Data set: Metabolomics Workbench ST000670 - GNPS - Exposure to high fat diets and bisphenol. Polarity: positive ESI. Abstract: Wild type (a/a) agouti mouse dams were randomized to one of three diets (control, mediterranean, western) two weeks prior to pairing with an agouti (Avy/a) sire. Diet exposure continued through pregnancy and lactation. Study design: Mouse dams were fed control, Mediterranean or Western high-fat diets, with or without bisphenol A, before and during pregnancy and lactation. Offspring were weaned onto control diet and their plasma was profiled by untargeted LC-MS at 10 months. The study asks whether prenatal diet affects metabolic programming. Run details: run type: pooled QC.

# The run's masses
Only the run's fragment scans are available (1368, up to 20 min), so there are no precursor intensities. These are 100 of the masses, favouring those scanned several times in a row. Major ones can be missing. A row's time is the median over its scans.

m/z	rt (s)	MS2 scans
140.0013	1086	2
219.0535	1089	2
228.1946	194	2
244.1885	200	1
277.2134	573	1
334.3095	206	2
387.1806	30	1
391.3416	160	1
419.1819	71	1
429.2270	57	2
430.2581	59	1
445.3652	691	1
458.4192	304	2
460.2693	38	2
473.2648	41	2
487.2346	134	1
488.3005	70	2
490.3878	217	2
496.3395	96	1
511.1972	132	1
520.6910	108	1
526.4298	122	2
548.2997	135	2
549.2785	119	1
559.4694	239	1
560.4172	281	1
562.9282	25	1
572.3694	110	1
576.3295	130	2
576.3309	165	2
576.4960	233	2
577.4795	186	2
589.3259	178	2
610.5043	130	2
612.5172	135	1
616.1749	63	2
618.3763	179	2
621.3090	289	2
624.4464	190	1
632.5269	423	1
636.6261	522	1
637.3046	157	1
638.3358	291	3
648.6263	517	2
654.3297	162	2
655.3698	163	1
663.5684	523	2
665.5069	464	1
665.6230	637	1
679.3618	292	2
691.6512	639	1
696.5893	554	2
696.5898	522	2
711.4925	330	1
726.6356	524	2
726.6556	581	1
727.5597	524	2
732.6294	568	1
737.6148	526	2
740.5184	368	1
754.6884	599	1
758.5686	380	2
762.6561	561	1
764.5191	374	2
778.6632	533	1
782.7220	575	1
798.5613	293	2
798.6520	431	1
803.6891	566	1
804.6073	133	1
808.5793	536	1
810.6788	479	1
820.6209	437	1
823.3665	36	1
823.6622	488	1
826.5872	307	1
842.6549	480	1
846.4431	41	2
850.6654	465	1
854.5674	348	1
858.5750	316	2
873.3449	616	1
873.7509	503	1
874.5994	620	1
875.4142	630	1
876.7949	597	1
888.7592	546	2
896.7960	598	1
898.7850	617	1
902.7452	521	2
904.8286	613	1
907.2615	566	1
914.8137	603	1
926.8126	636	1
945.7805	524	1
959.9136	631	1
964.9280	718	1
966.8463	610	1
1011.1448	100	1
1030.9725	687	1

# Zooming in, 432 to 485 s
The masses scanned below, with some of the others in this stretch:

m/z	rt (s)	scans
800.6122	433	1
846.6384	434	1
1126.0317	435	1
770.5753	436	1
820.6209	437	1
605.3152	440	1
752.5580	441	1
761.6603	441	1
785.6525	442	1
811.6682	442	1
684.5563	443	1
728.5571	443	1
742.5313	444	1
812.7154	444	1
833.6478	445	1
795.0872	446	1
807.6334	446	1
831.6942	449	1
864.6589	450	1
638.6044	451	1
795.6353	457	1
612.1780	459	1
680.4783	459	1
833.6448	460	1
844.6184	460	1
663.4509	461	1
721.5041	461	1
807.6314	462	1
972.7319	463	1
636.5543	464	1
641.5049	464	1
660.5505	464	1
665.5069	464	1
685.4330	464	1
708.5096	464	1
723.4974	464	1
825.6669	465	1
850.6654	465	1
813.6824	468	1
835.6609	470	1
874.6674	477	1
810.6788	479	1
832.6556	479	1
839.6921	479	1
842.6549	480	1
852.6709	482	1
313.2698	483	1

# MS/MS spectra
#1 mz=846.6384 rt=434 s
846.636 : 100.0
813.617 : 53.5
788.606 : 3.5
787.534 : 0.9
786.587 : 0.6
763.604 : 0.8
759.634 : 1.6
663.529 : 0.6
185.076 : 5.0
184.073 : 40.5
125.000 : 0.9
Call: Level 3: PC O-42:7 | C50H88NO7P | [M+H]+. Sum composition; the individual chains are not resolved.

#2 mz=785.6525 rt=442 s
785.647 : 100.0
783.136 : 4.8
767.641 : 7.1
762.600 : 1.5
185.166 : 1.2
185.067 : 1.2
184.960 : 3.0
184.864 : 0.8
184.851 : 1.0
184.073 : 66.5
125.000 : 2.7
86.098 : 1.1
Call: Lipid: SM 40:2;O2 (C45H89N2O6P, [M+H]+). Only the total of carbons and double bonds is known.

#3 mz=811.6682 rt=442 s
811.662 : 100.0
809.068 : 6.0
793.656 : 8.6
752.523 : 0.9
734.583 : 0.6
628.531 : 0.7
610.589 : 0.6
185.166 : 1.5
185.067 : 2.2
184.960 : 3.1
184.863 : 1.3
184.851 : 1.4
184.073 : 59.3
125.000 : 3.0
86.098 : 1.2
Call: Assigned ions: 793.656 C47H90N2O5P+, 184.073 C5H15NO4P+, 125.000 C2H6O4P+. [M+H]+ of SM 42:3;O2, C47H91N2O6P (rule-based lipid annotation).

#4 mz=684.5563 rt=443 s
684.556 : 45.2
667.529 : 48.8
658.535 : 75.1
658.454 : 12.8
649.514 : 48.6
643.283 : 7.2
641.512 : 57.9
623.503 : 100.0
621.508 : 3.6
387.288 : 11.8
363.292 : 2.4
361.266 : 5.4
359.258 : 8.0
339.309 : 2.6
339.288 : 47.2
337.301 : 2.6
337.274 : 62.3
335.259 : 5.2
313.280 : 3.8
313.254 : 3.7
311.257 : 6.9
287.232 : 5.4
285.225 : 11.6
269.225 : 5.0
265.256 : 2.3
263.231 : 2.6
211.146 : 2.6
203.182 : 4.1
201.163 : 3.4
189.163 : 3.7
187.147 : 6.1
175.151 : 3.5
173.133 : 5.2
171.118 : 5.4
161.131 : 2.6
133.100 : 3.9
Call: DG 40:7, C43H70O5, [M+NH4]+; diacylglycerol by its class-specific fragments.

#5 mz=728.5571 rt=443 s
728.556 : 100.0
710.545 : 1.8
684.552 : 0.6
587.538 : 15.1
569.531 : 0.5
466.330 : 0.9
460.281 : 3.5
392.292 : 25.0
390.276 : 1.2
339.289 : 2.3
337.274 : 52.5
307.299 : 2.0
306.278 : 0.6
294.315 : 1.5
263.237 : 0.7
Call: Fragments: 587.538 C39H71O3+, 392.292 C20H43NO4P+, 337.274 C21H37O3+. The ion is C41H79NO7P+. Confidence 0.99. Likely class: Glycerophospholipids.

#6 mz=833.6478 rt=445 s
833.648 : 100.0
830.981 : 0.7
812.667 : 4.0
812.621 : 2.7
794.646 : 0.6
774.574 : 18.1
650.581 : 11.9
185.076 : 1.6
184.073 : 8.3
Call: Elutes with scan 3, and together they fit one molecule, C47H91N2O6P, as [M+H]+ there and [M+Na]+ here. Lipid SM 42:3;O2 (C47H91N2O6P, [M+Na]+); chains and positions are not fixed. Confidence 0.92.

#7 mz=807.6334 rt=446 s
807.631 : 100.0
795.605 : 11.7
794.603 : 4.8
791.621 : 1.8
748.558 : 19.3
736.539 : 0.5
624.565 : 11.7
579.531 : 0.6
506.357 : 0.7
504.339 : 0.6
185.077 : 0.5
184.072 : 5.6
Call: Elutes with scan 2, and the two masses fit one molecule, C45H89N2O6P, as [M+H]+ there and [M+Na]+ here. Lipid SM 40:2;O2 (C45H89N2O6P, [M+Na]+); chains and positions are not fixed. Confidence 0.94.

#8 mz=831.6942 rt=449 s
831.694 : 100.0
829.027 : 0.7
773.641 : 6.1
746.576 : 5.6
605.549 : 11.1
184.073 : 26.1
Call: Likely formula C47H95N2O7P ([M+H]+, ion C47H96N2O7P+). Confidence 0.74.

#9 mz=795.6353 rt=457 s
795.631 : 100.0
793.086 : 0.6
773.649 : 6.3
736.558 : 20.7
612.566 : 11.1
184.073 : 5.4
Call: Likely formula C44H89N2O6P ([M+Na]+, ion C44H89N2NaO6P+). Confidence 0.94. Likely class: Sphingolipids.

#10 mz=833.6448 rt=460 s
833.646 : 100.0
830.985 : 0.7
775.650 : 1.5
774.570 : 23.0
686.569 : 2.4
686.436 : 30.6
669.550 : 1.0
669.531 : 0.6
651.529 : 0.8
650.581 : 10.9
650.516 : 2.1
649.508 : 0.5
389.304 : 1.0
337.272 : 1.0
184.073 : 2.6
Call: Precursor loses C3H9N to 774.570. Best ion formula, uncertain: C47H91N2NaO6P+. Another ion of the same compound would help confirm this.

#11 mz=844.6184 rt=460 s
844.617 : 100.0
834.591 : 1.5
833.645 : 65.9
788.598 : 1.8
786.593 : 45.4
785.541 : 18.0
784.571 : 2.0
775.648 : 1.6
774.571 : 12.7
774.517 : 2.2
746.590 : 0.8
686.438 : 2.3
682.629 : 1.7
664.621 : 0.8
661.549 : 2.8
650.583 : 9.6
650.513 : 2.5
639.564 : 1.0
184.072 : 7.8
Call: Best ion formula, uncertain: C48H88NNaO7P+. Another ion of the same compound would help confirm this.

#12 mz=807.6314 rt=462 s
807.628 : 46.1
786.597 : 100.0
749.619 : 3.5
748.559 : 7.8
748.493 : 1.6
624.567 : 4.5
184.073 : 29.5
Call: The ion is C45H89N2NaO6P+.

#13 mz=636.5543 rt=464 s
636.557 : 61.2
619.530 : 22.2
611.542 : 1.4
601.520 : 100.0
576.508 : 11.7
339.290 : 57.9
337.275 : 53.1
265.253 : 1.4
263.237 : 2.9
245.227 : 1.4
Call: DG 18:1_18:2, C39H70O5, [M+NH4]+; diacylglycerol by its class-specific fragments.

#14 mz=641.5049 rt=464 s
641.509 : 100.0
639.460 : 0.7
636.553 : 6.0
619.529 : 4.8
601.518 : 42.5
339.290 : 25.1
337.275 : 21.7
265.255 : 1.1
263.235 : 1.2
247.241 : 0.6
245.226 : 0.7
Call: Comes out with scan 13, and the two masses fit one molecule, C39H70O5, as [M+NH4]+ there and [M+Na]+ here. The ion is then C39H70NaO5+.

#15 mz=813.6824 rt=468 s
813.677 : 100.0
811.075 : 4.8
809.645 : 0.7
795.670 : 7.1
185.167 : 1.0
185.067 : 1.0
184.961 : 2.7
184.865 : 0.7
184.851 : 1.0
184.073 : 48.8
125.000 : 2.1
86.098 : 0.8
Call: Lipid: SM 42:2;O2 (C47H93N2O6P, [M+H]+). Only the total of carbons and double bonds is known.

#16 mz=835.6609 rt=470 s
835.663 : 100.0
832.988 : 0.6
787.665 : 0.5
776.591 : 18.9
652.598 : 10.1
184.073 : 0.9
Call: Elutes with scan 15, and the two masses fit one molecule, C47H93N2O6P, as [M+H]+ there and [M+Na]+ here. Lipid SM 42:2;O2 (C47H93N2O6P, [M+Na]+); chains and positions are not fixed. Confidence 0.95.

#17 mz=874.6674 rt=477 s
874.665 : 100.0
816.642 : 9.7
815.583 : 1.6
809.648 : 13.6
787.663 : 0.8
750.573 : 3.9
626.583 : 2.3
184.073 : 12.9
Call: Level 3: PC O-44:7 | C52H92NO7P | [M+H]+.

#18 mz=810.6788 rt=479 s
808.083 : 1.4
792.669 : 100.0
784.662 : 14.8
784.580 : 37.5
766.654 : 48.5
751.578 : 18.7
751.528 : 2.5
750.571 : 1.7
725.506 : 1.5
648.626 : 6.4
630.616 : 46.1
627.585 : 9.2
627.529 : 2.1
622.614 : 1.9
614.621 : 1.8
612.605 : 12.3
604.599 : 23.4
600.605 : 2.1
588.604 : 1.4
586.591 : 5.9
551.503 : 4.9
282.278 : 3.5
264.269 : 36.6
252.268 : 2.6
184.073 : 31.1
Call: Level 3: HexCer 18:1;O2/24:1 | C48H91NO8 | [M+H]+.

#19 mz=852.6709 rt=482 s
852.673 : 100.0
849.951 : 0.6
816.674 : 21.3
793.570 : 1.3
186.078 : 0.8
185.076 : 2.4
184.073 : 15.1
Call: Best ion formula, uncertain: C50H93NO7P+. What was isolated is the M+2 isotope of that ion.

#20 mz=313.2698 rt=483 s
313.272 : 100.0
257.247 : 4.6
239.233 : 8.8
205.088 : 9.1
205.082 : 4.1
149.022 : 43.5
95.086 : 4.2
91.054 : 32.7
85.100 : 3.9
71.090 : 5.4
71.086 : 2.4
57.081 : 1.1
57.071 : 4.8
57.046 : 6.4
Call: Fragments with one fitting formula: 95.086 C7H11+, 91.054 C7H7+, 71.086 C5H11+, 57.046 C2H5N2+. Often a marker: 91.054 (benzyl or tropylium); isomers are possible.

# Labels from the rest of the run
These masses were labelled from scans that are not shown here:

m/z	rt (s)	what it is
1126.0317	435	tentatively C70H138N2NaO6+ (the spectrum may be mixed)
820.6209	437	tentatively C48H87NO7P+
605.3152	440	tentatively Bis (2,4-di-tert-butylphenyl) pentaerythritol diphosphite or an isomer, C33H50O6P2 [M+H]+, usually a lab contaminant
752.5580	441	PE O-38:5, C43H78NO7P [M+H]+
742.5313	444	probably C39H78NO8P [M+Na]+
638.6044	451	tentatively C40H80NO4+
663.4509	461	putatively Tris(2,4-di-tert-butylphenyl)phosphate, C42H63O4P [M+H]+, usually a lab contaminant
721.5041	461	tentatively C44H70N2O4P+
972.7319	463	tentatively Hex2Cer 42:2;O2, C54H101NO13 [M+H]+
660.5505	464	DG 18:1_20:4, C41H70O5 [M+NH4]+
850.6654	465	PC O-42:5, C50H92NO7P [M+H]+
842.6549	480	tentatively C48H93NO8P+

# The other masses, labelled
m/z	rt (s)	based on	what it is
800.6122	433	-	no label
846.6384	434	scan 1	PC O-42:7, C50H88NO7P [M+H]+
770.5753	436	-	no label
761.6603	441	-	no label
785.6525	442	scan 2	SM 40:2;O2, C45H89N2O6P [M+H]+
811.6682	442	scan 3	SM 42:3;O2, C47H91N2O6P [M+H]+
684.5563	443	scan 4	DG 40:7, C43H70O5 [M+NH4]+
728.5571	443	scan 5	C41H79NO7P+
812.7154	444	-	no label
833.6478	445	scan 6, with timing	probably [M+Na]+ of the molecule that gives 811.6682 (SM 42:3;O2)
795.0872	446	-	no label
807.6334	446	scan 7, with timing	probably [M+Na]+ of the molecule that gives 785.6525 (SM 40:2;O2)
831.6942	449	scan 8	probably C47H95N2O7P [M+H]+
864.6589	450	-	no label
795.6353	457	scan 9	probably C44H89N2O6P [M+Na]+
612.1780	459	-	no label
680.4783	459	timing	probably [M+NH4]+ of the molecule that gives 663.4509 (putatively Tris(2,4-di-tert-butylphenyl)phosphate), usually a lab contaminant
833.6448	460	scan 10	tentatively C47H91N2NaO6P+
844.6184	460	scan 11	tentatively C48H88NNaO7P+
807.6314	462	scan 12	probably C45H89N2NaO6P+
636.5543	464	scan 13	DG 18:1_18:2, C39H70O5 [M+NH4]+
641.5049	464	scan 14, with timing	probably [M+Na]+ of the molecule that gives 636.5543 (DG 18:1_18:2)
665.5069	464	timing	probably [M+Na]+ of the molecule that gives 660.5505 (DG 18:1_20:4)
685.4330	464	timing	probably [M+Na]+ of the molecule that gives 663.4509 (putatively Tris(2,4-di-tert-butylphenyl)phosphate), usually a lab contaminant
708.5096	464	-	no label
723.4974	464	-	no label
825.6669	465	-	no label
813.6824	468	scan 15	SM 42:2;O2, C47H93N2O6P [M+H]+
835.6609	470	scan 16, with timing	probably [M+Na]+ of the molecule that gives 813.6824 (SM 42:2;O2)
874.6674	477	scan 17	PC O-44:7, C52H92NO7P [M+H]+
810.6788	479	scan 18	HexCer 18:1;O2/24:1, C48H91NO8 [M+H]+
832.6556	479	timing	probably [M+Na]+ of the molecule that gives 810.6788 (HexCer 18:1;O2/24:1)
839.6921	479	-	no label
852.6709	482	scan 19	perhaps an isotope peak of C50H93NO7P+
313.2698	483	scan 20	no label

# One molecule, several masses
- At 442 s, 2 masses probably come from one molecule, SM 40:2;O2 (C45H89N2O6P): 785.6525 [M+H]+ and 807.6334 [M+Na]+.
- At 442 s, 2 masses probably come from one molecule, SM 42:3;O2 (C47H91N2O6P): 811.6682 [M+H]+ and 833.6478 [M+Na]+.
- At 461 s, 3 masses probably come from one molecule, putatively Tris(2,4-di-tert-butylphenyl)phosphate (C42H63O4P), usually a lab contaminant: 663.4509 [M+H]+, 685.4330 [M+Na]+ and 680.4783 [M+NH4]+.
- At 464 s, 2 masses probably come from one molecule, DG 18:1_18:2 (C39H70O5): 636.5543 [M+NH4]+ and 641.5049 [M+Na]+.
- At 464 s, 2 masses probably come from one molecule, DG 18:1_20:4 (C41H70O5): 660.5505 [M+NH4]+ and 665.5069 [M+Na]+.
- At 468 s, 2 masses probably come from one molecule, SM 42:2;O2 (C47H93N2O6P): 813.6824 [M+H]+ and 835.6609 [M+Na]+.
- At 479 s, 2 masses probably come from one molecule, HexCer 18:1;O2/24:1 (C48H91NO8): 810.6788 [M+H]+ and 832.6556 [M+Na]+.